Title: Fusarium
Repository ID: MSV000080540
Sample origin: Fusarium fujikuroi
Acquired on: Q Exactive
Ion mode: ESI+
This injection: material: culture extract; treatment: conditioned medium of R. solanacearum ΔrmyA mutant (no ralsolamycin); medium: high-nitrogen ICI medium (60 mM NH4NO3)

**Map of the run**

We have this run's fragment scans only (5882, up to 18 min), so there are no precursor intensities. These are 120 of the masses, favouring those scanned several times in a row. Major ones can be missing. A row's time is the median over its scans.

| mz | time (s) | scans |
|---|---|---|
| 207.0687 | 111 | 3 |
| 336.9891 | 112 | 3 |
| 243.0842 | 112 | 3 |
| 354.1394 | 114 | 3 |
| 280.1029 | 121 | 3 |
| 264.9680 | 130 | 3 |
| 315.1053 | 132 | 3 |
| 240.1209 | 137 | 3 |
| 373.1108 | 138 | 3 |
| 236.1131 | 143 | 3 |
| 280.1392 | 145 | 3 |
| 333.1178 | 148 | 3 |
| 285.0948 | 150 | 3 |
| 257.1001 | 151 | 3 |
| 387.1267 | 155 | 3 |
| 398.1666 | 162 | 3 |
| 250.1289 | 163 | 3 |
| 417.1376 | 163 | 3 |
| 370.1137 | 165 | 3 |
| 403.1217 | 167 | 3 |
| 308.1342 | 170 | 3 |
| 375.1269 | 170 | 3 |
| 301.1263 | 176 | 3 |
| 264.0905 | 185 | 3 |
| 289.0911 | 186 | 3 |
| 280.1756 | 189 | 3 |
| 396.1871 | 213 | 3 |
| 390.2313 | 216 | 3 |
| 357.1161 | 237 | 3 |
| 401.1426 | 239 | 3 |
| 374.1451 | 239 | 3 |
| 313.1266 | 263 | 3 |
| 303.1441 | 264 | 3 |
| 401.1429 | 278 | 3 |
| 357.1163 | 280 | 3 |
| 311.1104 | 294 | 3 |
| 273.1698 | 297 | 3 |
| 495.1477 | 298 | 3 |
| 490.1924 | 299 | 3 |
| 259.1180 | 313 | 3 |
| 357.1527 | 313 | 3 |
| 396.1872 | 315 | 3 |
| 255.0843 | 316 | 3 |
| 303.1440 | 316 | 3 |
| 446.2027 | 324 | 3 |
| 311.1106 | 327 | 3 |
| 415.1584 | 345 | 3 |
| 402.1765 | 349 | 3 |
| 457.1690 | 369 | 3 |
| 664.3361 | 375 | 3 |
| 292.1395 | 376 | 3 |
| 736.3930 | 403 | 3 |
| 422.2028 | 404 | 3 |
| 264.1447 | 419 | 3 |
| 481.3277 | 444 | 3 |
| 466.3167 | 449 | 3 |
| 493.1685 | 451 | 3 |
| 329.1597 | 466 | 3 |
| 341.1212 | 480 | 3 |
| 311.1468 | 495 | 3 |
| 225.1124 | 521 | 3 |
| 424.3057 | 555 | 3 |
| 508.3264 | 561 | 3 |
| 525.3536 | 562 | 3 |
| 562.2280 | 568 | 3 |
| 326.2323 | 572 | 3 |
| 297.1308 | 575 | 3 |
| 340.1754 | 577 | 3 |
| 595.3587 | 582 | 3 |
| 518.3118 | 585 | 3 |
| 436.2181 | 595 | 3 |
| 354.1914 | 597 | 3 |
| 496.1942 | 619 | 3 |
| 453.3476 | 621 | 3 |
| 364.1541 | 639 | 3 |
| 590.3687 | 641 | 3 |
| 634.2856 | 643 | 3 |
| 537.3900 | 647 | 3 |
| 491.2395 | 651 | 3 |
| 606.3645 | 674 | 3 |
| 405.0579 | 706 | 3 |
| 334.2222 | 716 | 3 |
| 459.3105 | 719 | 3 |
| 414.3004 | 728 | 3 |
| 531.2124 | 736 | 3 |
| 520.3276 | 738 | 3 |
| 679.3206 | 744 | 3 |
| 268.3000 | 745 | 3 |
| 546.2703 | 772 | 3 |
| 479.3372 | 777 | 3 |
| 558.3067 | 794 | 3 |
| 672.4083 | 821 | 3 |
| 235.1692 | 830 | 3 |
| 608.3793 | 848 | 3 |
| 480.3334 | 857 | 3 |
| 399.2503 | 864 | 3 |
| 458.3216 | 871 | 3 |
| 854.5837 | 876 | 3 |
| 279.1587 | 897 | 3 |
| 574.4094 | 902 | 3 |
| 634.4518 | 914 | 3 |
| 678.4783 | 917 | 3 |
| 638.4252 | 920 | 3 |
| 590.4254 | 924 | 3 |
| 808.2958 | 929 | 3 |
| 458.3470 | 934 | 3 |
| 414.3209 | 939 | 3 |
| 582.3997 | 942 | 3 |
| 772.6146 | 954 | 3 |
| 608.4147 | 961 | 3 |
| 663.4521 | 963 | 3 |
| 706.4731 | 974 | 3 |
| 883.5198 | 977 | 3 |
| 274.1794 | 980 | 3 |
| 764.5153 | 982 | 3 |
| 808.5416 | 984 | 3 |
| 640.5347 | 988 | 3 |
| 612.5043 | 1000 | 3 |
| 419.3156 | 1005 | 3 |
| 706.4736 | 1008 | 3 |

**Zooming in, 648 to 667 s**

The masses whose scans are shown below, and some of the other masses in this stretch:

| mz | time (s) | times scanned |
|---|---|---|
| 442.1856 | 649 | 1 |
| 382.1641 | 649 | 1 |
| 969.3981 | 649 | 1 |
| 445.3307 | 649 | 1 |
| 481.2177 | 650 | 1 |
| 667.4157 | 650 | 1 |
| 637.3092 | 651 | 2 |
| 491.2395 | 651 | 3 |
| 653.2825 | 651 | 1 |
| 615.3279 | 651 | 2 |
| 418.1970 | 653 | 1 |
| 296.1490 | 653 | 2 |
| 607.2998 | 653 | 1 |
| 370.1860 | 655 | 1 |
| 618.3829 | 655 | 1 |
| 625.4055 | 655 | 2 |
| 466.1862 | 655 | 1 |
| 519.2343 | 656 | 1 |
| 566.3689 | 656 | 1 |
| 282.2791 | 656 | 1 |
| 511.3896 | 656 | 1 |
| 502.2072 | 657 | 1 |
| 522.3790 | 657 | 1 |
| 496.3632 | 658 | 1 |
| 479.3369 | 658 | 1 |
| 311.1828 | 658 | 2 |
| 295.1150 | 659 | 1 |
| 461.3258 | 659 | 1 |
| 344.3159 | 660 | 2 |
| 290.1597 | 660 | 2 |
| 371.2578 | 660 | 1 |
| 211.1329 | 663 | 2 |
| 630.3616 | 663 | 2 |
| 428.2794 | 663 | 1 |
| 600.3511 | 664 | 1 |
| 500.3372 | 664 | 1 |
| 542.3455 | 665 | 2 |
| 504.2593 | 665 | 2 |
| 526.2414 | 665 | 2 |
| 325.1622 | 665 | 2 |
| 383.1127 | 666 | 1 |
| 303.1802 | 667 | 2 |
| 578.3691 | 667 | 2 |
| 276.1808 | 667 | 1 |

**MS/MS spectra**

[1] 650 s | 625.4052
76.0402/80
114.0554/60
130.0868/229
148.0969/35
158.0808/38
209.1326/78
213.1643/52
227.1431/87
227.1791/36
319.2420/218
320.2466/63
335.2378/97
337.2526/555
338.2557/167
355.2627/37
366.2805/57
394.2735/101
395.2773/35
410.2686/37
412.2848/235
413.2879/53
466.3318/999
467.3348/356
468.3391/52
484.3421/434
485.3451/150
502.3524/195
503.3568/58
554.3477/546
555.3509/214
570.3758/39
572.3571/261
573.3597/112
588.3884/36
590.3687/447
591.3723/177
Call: C33H57N2O9+; most likely C33H53NO9 as [M+NH4]+. No structure assigned. Estimated probability 0.74.
Assigned peaks: 590.3687: C33H52NO8+; 572.3571: C33H50NO7+; 554.3477: C33H48NO6+; 484.3421: C30H46NO4+; 466.3318: C30H44NO3+; 412.2848: C23H40O6+•; 394.2735: C23H38O5+•; 337.2526: C24H33O+; 335.2378: C24H31O+; 319.2420: C24H31+; 227.1431: C16H19O+; 213.1643: C16H21+; 209.1326: C16H17+; 130.0868: C6H12NO2+; 114.0554: C5H8NO2+; 76.0402: C2H6NO2+

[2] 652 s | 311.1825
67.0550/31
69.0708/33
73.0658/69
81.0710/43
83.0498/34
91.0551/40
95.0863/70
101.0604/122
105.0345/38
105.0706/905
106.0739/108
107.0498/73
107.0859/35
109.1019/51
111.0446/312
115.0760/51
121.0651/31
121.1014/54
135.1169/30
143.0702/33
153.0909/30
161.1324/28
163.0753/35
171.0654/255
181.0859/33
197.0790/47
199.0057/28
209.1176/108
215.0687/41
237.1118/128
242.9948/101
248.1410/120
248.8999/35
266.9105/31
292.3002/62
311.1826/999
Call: C15H28NaO5+; most likely C15H28O5 as [M+Na]+. No structure assigned. Estimated probability 0.89. Likely class: Fatty Acyls. Another ion of the same compound would help confirm this.
Assigned peaks: 311.1826: C15H28NaO5+ precursor; 237.1118: C11H18NaO4+; 209.1176: C12H17O3+; 197.0790: C8H14NaO4+; 171.0654: C8H11O4+; 121.1014: C9H13+; 115.0760: C6H11O2+; 111.0446: C6H7O2+; 109.1019: C8H13+; 107.0498: C7H7O+; 105.0706: C8H9+; 105.0345: C7H5O+; 101.0604: C5H9O2+; 95.0863: C7H11+; 91.0551: C7H7+; 81.0710: C6H9+; 73.0658: C4H9O+

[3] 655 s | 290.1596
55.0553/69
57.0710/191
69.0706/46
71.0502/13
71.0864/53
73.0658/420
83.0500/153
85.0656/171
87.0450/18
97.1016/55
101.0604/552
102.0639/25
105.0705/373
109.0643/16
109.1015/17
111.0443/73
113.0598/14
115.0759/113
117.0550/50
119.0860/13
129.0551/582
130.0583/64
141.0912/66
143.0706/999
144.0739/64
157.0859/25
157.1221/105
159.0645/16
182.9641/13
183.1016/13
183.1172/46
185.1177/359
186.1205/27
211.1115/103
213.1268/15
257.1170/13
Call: C13H24NO6+; most likely C13H20O6 as [M+NH4]+. No structure assigned. Estimated probability 0.82.
Assigned peaks: 185.1177: C10H17O3+; 157.1221: C9H17O2+; 141.0912: C8H13O2+; 129.0551: C6H9O3+; 117.0550: C5H9O3+; 115.0759: C6H11O2+; 111.0443: C6H7O2+; 105.0705: C8H9+; 101.0604: C5H9O2+; 97.1016: C7H13+; 85.0656: C5H9O+; 83.0500: C5H7O+; 73.0658: C4H9O+; 71.0864: C5H11+; 69.0706: C5H9+; 57.0710: C4H9+; 55.0553: C4H7+

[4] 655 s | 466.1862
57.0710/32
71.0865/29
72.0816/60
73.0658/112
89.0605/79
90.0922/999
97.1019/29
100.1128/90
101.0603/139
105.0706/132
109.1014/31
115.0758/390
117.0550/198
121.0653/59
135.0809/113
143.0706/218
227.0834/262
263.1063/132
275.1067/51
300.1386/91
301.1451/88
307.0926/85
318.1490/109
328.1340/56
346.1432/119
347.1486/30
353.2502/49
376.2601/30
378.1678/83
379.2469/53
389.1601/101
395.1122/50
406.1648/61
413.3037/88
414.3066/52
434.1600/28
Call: Ion formula probably C26H28NO7+. Estimated probability 0.61.
Assigned peaks: 406.1648: C24H24NO5+; 395.1122: C22H19O7+; 389.1601: C21H25O7+; 346.1432: C22H20NO3+; 328.1340: C22H18NO2+; 318.1490: C21H20NO2+; 301.1451: C18H21O4+; 300.1386: C21H18NO+; 275.1067: C19H15O2+; 263.1063: C18H15O2+; 135.0809: C9H11O+; 121.0653: C8H9O+; 117.0550: C5H9O3+; 115.0758: C6H11O2+; 105.0706: C8H9+; 101.0603: C5H9O2+; 100.1128: C6H14N+; 90.0922: C4H12NO+; 73.0658: C4H9O+; 72.0816: C4H10N+

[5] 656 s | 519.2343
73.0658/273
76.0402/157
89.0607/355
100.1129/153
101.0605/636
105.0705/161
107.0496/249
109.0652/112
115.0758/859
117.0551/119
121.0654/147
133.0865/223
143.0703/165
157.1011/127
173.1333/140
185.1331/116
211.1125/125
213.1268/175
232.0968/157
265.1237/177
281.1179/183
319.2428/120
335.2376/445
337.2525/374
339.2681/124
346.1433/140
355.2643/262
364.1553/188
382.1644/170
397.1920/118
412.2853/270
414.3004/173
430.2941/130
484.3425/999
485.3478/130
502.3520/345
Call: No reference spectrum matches. Formula: undetermined. By mass alone: 173.1333 C13H17+, 157.1011 C12H13+, 117.0551 C5H9O3+, 105.0705 C8H9+, 101.0605 C5H9O2+, 100.1129 C6H14N+, 89.0607 C4H9O2+, 76.0402 C2H6NO2+, 73.0658 C4H9O+.

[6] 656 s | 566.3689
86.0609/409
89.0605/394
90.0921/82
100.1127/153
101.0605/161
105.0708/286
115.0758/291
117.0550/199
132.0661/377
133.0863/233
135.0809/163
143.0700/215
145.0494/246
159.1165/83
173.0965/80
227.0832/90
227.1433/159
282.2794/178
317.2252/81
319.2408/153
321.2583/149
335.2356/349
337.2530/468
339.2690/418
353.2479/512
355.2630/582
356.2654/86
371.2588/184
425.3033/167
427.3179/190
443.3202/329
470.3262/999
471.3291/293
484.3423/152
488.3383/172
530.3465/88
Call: Ion formula probably C31H52NO8+. Estimated probability 0.74.
Assigned peaks: 530.3465: C31H48NO6+; 488.3383: C29H46NO5+; 484.3423: C30H46NO4+; 470.3262: C29H44NO4+; 443.3202: C28H43O4+; 371.2588: C24H35O3+; 355.2630: C24H35O2+; 339.2690: C24H35O+; 282.2794: C18H36NO+; 227.1433: C16H19O+; 173.0965: C12H13O+; 159.1165: C12H15+; 145.0494: C6H9O4+; 135.0809: C9H11O+; 117.0550: C5H9O3+; 115.0758: C6H11O2+; 105.0708: C8H9+; 101.0605: C5H9O2+

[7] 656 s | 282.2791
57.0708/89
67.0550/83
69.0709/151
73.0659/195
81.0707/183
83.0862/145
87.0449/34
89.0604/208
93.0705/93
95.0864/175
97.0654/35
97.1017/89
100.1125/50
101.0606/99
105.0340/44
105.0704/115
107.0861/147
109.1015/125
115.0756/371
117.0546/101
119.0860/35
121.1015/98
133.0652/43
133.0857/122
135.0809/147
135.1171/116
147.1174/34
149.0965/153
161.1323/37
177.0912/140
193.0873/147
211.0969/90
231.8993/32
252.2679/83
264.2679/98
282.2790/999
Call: Ion formula probably C18H36NO+. Estimated probability 0.81.
Assigned peaks: 282.2790: C18H36NO+ precursor; 264.2679: C18H34N+; 252.2679: C17H34N+; 147.1174: C11H15+; 135.1171: C10H15+; 121.1015: C9H13+; 119.0860: C9H11+; 109.1015: C8H13+; 107.0861: C8H11+; 105.0704: C8H9+; 100.1125: C6H14N+; 97.1017: C7H13+; 97.0654: C6H9O+; 95.0864: C7H11+; 93.0705: C7H9+; 83.0862: C6H11+; 81.0707: C6H9+; 73.0659: C4H9O+; 69.0709: C5H9+; 67.0550: C5H7+; 57.0708: C4H9+

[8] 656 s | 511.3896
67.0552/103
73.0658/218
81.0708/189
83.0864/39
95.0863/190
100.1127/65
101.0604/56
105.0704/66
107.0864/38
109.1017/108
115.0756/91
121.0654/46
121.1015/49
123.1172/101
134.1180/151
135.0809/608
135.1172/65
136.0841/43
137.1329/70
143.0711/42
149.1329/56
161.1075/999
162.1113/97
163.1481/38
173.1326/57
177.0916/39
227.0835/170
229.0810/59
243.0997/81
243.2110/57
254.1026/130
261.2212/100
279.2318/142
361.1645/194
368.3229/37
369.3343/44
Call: Ion formula probably C32H51N2O3+. Estimated probability 0.53.
Assigned peaks: 279.2318: C18H31O2+; 261.2212: C18H29O+; 243.2110: C18H27+; 227.0835: C13H11N2O2+; 173.1326: C13H17+; 161.1075: C10H13N2+; 149.1329: C11H17+; 137.1329: C10H17+; 135.1172: C10H15+; 135.0809: C9H11O+; 134.1180: C6H16NO2+; 123.1172: C9H15+; 121.1015: C9H13+; 121.0654: C8H9O+; 115.0756: C6H11O2+; 109.1017: C8H13+; 105.0704: C8H9+; 101.0604: C5H9O2+; 100.1127: C6H14N+; 95.0863: C7H11+; 81.0708: C6H9+; 73.0658: C4H9O+; 67.0552: C5H7+

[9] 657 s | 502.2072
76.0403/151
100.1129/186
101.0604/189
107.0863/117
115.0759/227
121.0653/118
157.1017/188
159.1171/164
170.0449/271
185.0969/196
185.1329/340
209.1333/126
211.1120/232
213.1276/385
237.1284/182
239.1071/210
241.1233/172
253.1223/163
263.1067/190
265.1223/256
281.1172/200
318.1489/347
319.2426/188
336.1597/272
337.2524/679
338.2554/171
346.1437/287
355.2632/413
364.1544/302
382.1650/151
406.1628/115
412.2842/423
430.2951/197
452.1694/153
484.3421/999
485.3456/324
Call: C26H32NO9+; most likely C26H31NO9 as [M+H]+. No structure assigned. This scan alone may not settle the call. Estimated probability 0.88.
Assigned peaks: 452.1694: C25H26NO7+; 406.1628: C21H26O8+•; 382.1650: C22H24NO5+; 364.1544: C22H22NO4+; 346.1437: C19H22O6+•; 336.1597: C21H22NO3+; 318.1489: C21H20NO2+; 281.1172: C18H17O3+; 265.1223: C18H17O2+; 263.1067: C18H15O2+; 253.1223: C17H17O2+; 241.1233: C16H17O2+; 239.1071: C16H15O2+; 237.1284: C17H17O+; 213.1276: C15H17O+; 211.1120: C15H15O+; 209.1333: C16H17+; 185.1329: C14H17+; 185.0969: C13H13O+; 170.0449: C7H8NO4+; 159.1171: C12H15+; 157.1017: C12H13+; 121.0653: C8H9O+; 115.0759: C6H11O2+; 107.0863: C8H11+; 101.0604: C5H9O2+; 100.1129: C6H14N+; 76.0403: C2H6NO2+

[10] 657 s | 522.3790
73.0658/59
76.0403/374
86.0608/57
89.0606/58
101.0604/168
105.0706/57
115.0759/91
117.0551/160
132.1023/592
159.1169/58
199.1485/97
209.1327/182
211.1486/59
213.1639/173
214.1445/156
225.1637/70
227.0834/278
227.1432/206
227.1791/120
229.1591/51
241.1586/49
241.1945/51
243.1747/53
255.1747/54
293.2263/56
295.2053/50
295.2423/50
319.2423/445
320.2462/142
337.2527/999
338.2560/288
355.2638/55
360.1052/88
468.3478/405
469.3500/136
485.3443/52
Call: The ion is C30H52NO6+. Estimated probability 1.00. Likely class: Steroids and steroid derivatives.
Assigned peaks: 468.3478: C30H46NO3+; 255.1747: C18H23O+; 243.1747: C17H23O+; 241.1945: C18H25+; 241.1586: C17H21O+; 229.1591: C16H21O+; 227.1791: C17H23+; 227.1432: C16H19O+; 225.1637: C17H21+; 214.1445: C11H20NO3+; 213.1639: C16H21+; 211.1486: C16H19+; 209.1327: C16H17+; 199.1485: C15H19+; 159.1169: C12H15+; 132.1023: C6H14NO2+; 117.0551: C5H9O3+; 115.0759: C6H11O2+; 105.0706: C8H9+; 101.0604: C5H9O2+; 86.0608: C4H8NO+; 76.0403: C2H6NO2+; 73.0658: C4H9O+

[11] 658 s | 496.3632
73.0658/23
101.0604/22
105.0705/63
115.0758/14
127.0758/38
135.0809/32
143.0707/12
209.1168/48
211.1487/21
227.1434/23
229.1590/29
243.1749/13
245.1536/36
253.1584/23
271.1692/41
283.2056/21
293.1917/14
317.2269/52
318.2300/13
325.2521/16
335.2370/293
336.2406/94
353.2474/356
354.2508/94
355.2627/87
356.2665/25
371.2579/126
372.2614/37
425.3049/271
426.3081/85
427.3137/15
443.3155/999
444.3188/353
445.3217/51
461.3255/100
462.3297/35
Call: [M+NH4]+ of C28H46O6; probably CCC(O)COC(=O)CCC(C)C1CCC2C3C(=O)CC4CC(O)CCC4(C)C3CC(O)C12C or a near isomer. Estimated probability 0.81. Likely class: Steroids and steroid derivatives.
Assigned peaks: 461.3255: C28H45O5+; 443.3155: C28H43O4+; 425.3049: C28H41O3+; 271.1692: C18H23O2+; 209.1168: C12H17O3+; 105.0705: C8H9+

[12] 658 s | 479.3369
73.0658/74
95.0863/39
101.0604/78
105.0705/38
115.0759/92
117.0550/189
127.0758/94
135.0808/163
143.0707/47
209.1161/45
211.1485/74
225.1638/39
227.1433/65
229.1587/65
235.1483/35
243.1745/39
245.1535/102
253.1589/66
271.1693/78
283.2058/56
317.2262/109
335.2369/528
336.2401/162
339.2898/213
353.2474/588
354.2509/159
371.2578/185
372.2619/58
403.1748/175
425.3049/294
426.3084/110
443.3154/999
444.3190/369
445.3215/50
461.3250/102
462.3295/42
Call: Comes out with scan 11, and the two masses fit one molecule, C28H46O6, as [M+NH4]+ there and [M+H]+ here. That would make the ion C28H47O6+.

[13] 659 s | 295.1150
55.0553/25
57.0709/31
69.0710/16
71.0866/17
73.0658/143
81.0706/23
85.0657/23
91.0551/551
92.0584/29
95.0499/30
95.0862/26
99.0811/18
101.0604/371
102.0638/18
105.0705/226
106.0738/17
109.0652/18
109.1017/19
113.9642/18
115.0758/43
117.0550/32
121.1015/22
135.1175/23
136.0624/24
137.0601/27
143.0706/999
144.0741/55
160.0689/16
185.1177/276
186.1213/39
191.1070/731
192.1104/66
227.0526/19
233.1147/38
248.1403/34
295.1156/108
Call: C13H20NaO6+; most likely C13H20O6 as [M+Na]+. No structure assigned. Estimated probability 0.78.
Assigned peaks: 295.1156: C13H20NaO6+ precursor; 191.1070: C12H15O2+; 185.1177: C10H17O3+; 115.0758: C6H11O2+; 105.0705: C8H9+; 101.0604: C5H9O2+; 91.0551: C7H7+; 73.0658: C4H9O+

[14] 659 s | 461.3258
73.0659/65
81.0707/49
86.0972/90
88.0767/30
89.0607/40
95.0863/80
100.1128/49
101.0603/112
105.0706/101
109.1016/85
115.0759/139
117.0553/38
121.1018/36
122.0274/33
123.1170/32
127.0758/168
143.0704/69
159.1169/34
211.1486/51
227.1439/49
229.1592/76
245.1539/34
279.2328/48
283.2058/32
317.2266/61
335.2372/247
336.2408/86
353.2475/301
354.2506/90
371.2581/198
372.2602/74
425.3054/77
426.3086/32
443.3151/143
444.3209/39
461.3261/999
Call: Elutes with scan 11, and the two masses fit one molecule, C28H46O6, as [M+NH4]+ there and [M+H-H2O]+ here. Without that clue: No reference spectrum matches. Formula: undetermined. Neutral losses: H2O to 443.3151, 2 H2O to 425.3054. By mass alone: 159.1169 C12H15+, 123.1170 C9H15+, 121.1018 C9H13+, 117.0553 C5H9O3+, 109.1016 C8H13+, 105.0706 C8H9+, 100.1128 C6H14N+, 95.0863 C7H11+, 89.0607 C4H9O2+, 88.0767 C4H10NO+, 86.0972 C5H12N+, 81.0707 C6H9+, 73.0659 C4H9O+.

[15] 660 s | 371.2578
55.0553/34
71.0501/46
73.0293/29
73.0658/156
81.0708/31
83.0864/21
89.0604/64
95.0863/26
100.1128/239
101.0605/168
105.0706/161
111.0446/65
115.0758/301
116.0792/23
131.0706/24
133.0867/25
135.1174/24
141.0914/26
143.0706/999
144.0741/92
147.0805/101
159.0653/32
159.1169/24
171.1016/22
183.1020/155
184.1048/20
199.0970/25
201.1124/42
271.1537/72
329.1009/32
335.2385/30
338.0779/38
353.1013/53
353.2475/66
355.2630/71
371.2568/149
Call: Ion formula probably C24H35O3+. Estimated probability 0.81.
Assigned peaks: 371.2568: C24H35O3+ precursor; 353.2475: C24H33O2+; 183.1020: C10H15O3+; 147.0805: C10H11O+; 115.0758: C6H11O2+; 111.0446: C6H7O2+; 105.0706: C8H9+; 101.0605: C5H9O2+; 73.0658: C4H9O+; 71.0501: C4H7O+

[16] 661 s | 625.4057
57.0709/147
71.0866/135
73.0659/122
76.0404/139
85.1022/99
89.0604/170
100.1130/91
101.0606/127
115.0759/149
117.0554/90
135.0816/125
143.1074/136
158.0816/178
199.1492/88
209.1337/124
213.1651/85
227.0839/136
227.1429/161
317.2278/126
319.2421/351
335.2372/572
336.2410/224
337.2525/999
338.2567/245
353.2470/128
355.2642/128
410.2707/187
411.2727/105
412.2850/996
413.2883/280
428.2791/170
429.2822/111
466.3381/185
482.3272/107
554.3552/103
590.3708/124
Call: Ion formula probably C33H57N2O9+. Estimated probability 0.53.
Assigned peaks: 590.3708: C33H52NO8+; 554.3552: C29H50N2O8+•; 482.3272: C30H44NO4+; 466.3381: C23H48NO8+; 429.2822: C18H41N2O9+; 428.2791: C23H40O7+•; 412.2850: C23H40O6+•; 411.2727: C18H39N2O8+; 410.2707: C23H38O6+•; 355.2642: C24H35O2+; 353.2470: C19H33N2O4+; 337.2525: C24H33O+; 335.2372: C24H31O+; 319.2421: C24H31+; 317.2278: C24H29+; 227.1429: C16H19O+; 227.0839: C13H11N2O2+; 213.1651: C16H21+; 209.1337: C16H17+; 199.1492: C15H19+; 158.0816: C7H12NO3+; 143.1074: C8H15O2+; 135.0816: C9H11O+; 117.0554: C5H9O3+; 115.0759: C6H11O2+; 101.0606: C5H9O2+; 100.1130: C6H14N+; 85.1022: C6H13+; 76.0404: C2H6NO2+; 73.0659: C4H9O+; 71.0866: C5H11+; 57.0709: C4H9+

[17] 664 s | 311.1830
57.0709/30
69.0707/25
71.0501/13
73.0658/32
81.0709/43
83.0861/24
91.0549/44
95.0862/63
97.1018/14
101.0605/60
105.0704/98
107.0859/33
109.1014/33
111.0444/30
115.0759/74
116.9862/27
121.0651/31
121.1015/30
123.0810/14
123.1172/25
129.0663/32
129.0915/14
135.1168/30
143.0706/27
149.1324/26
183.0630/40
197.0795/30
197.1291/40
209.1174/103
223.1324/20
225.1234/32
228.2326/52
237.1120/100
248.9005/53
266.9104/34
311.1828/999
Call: Ion formula probably C15H28NaO5+. Another ion of the same compound would help confirm this. Estimated probability 0.90.
Assigned peaks: 311.1828: C15H28NaO5+ precursor; 237.1120: C11H18NaO4+; 209.1174: C12H17O3+; 197.0795: C8H14NaO4+; 183.0630: C7H12NaO4+; 149.1324: C11H17+; 135.1168: C10H15+; 129.0915: C7H13O2+; 123.1172: C9H15+; 123.0810: C8H11O+; 121.1015: C9H13+; 121.0651: C8H9O+; 115.0759: C6H11O2+; 111.0444: C6H7O2+; 109.1014: C8H13+; 107.0859: C8H11+; 105.0704: C8H9+; 101.0605: C5H9O2+; 97.1018: C7H13+; 95.0862: C7H11+; 91.0549: C7H7+; 83.0861: C6H11+; 81.0709: C6H9+; 73.0658: C4H9O+; 71.0501: C4H7O+; 69.0707: C5H9+; 57.0709: C4H9+

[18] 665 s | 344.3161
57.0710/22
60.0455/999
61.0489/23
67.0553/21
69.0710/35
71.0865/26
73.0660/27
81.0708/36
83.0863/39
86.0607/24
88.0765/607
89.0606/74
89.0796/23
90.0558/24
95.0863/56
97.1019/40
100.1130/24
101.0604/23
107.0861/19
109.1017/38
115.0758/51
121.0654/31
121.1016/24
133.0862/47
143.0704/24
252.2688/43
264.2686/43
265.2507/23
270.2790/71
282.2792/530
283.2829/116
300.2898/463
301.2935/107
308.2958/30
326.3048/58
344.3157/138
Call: The ion is C20H42NO3+. Estimated probability 0.98.
Structure candidates for C20H41NO3 [M+H]+, most likely first: 4-(hydroxymethyl)-2-methyl-6-tetradecyl-1,3-oxazinan-5-ol, CCCCCCCCCCCCCCC1OC(C)NC(CO)C1O, p=0.39; something else, p=0.61
Assigned peaks: 344.3157: C20H42NO3+ precursor; 326.3048: C20H40NO2+; 300.2898: C18H38NO2+; 282.2792: C18H36NO+; 270.2790: C17H36NO+; 264.2686: C18H34N+; 252.2688: C17H34N+; 115.0758: C6H11O2+; 95.0863: C7H11+; 88.0765: C4H10NO+; 60.0455: C2H6NO+

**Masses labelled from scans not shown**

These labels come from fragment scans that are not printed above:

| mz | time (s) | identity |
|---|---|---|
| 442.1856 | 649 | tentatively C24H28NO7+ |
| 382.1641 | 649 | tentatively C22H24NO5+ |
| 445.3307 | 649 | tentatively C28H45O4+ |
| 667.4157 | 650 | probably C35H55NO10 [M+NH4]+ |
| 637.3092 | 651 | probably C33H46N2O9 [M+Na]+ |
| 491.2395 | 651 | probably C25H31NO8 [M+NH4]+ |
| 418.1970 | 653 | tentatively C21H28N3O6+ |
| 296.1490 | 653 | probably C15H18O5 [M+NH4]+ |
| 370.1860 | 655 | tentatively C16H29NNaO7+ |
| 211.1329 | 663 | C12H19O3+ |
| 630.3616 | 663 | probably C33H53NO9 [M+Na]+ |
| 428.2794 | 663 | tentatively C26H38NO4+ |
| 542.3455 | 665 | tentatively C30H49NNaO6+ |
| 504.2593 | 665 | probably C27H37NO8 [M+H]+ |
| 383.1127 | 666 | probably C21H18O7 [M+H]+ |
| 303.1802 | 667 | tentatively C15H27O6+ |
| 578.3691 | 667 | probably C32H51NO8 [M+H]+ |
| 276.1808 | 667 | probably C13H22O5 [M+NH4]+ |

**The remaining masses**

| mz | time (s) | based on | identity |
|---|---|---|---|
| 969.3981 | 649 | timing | probably [2M+Na]+ of the molecule that gives 491.2395 (C25H31NO8) |
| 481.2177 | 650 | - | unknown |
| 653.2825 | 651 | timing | probably [M+K]+ of the molecule that gives 637.3092 (C33H46N2O9) |
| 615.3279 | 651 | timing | probably [M+H]+ of the molecule that gives 637.3092 (C33H46N2O9) |
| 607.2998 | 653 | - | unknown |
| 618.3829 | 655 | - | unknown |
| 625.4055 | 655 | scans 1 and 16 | probably C33H53NO9 [M+NH4]+ |
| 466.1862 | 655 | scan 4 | tentatively C26H28NO7+ |
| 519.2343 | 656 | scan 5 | unknown |
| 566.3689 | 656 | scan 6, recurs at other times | tentatively C31H52NO8+ (perhaps background, or a peak's tail) |
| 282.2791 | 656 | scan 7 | tentatively C18H36NO+ |
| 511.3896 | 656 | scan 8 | tentatively C32H51N2O3+ |
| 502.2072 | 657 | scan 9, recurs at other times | probably C26H31NO9 [M+H]+ (perhaps background, or a peak's tail) |
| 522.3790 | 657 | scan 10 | C30H52NO6+ |
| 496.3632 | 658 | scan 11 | likely CCC(O)COC(=O)CCC(C)C1CCC2C3C(=O)CC4CC(O)CCC4(C)C3CC(O)C12C or an isomer, C28H46O6 [M+NH4]+ |
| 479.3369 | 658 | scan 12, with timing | probably [M+H]+ of the molecule that gives 496.3632 (C28H46O6) |
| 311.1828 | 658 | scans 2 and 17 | probably C15H28O5 [M+Na]+ |
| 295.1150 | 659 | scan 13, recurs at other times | probably C13H20O6 [M+Na]+ (perhaps background, or a peak's tail) |
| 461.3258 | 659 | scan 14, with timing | probably [M+H-H2O]+ of the molecule that gives 496.3632 (C28H46O6) |
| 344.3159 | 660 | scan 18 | C20H42NO3+ |
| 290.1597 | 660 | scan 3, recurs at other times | probably C13H20O6 [M+NH4]+ (perhaps background, or a peak's tail) |
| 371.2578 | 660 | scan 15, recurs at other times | tentatively C24H35O3+ (perhaps background, or a peak's tail) |
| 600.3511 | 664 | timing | probably [M+Na]+ of the molecule that gives 578.3691 (C32H51NO8) |
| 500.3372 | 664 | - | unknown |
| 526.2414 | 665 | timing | probably [M+Na]+ of the molecule that gives 504.2593 (C27H37NO8) |
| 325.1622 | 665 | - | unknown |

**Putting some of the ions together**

- At 651 s, 3 masses probably come from one molecule, C33H46N2O9: 637.3092 [M+Na]+, 615.3279 [M+H]+ and 653.2825 [M+K]+.
- At 651 s, 2 masses probably come from one molecule, C25H31NO8: 491.2395 [M+NH4]+ and 969.3981 [2M+Na]+.
- At 658 s, 3 masses probably come from one molecule, likely CCC(O)COC(=O)CCC(C)C1CCC2C3C(=O)CC4CC(O)CCC4(C)C3CC(O)C12C or an isomer (C28H46O6): 496.3632 [M+NH4]+, 479.3369 [M+H]+ and 461.3258 [M+H-H2O]+.
- At 665 s, 2 masses probably come from one molecule, C27H37NO8: 504.2593 [M+H]+ and 526.2414 [M+Na]+.
- At 667 s, 2 masses probably come from one molecule, C32H51NO8: 578.3691 [M+H]+ and 600.3511 [M+Na]+.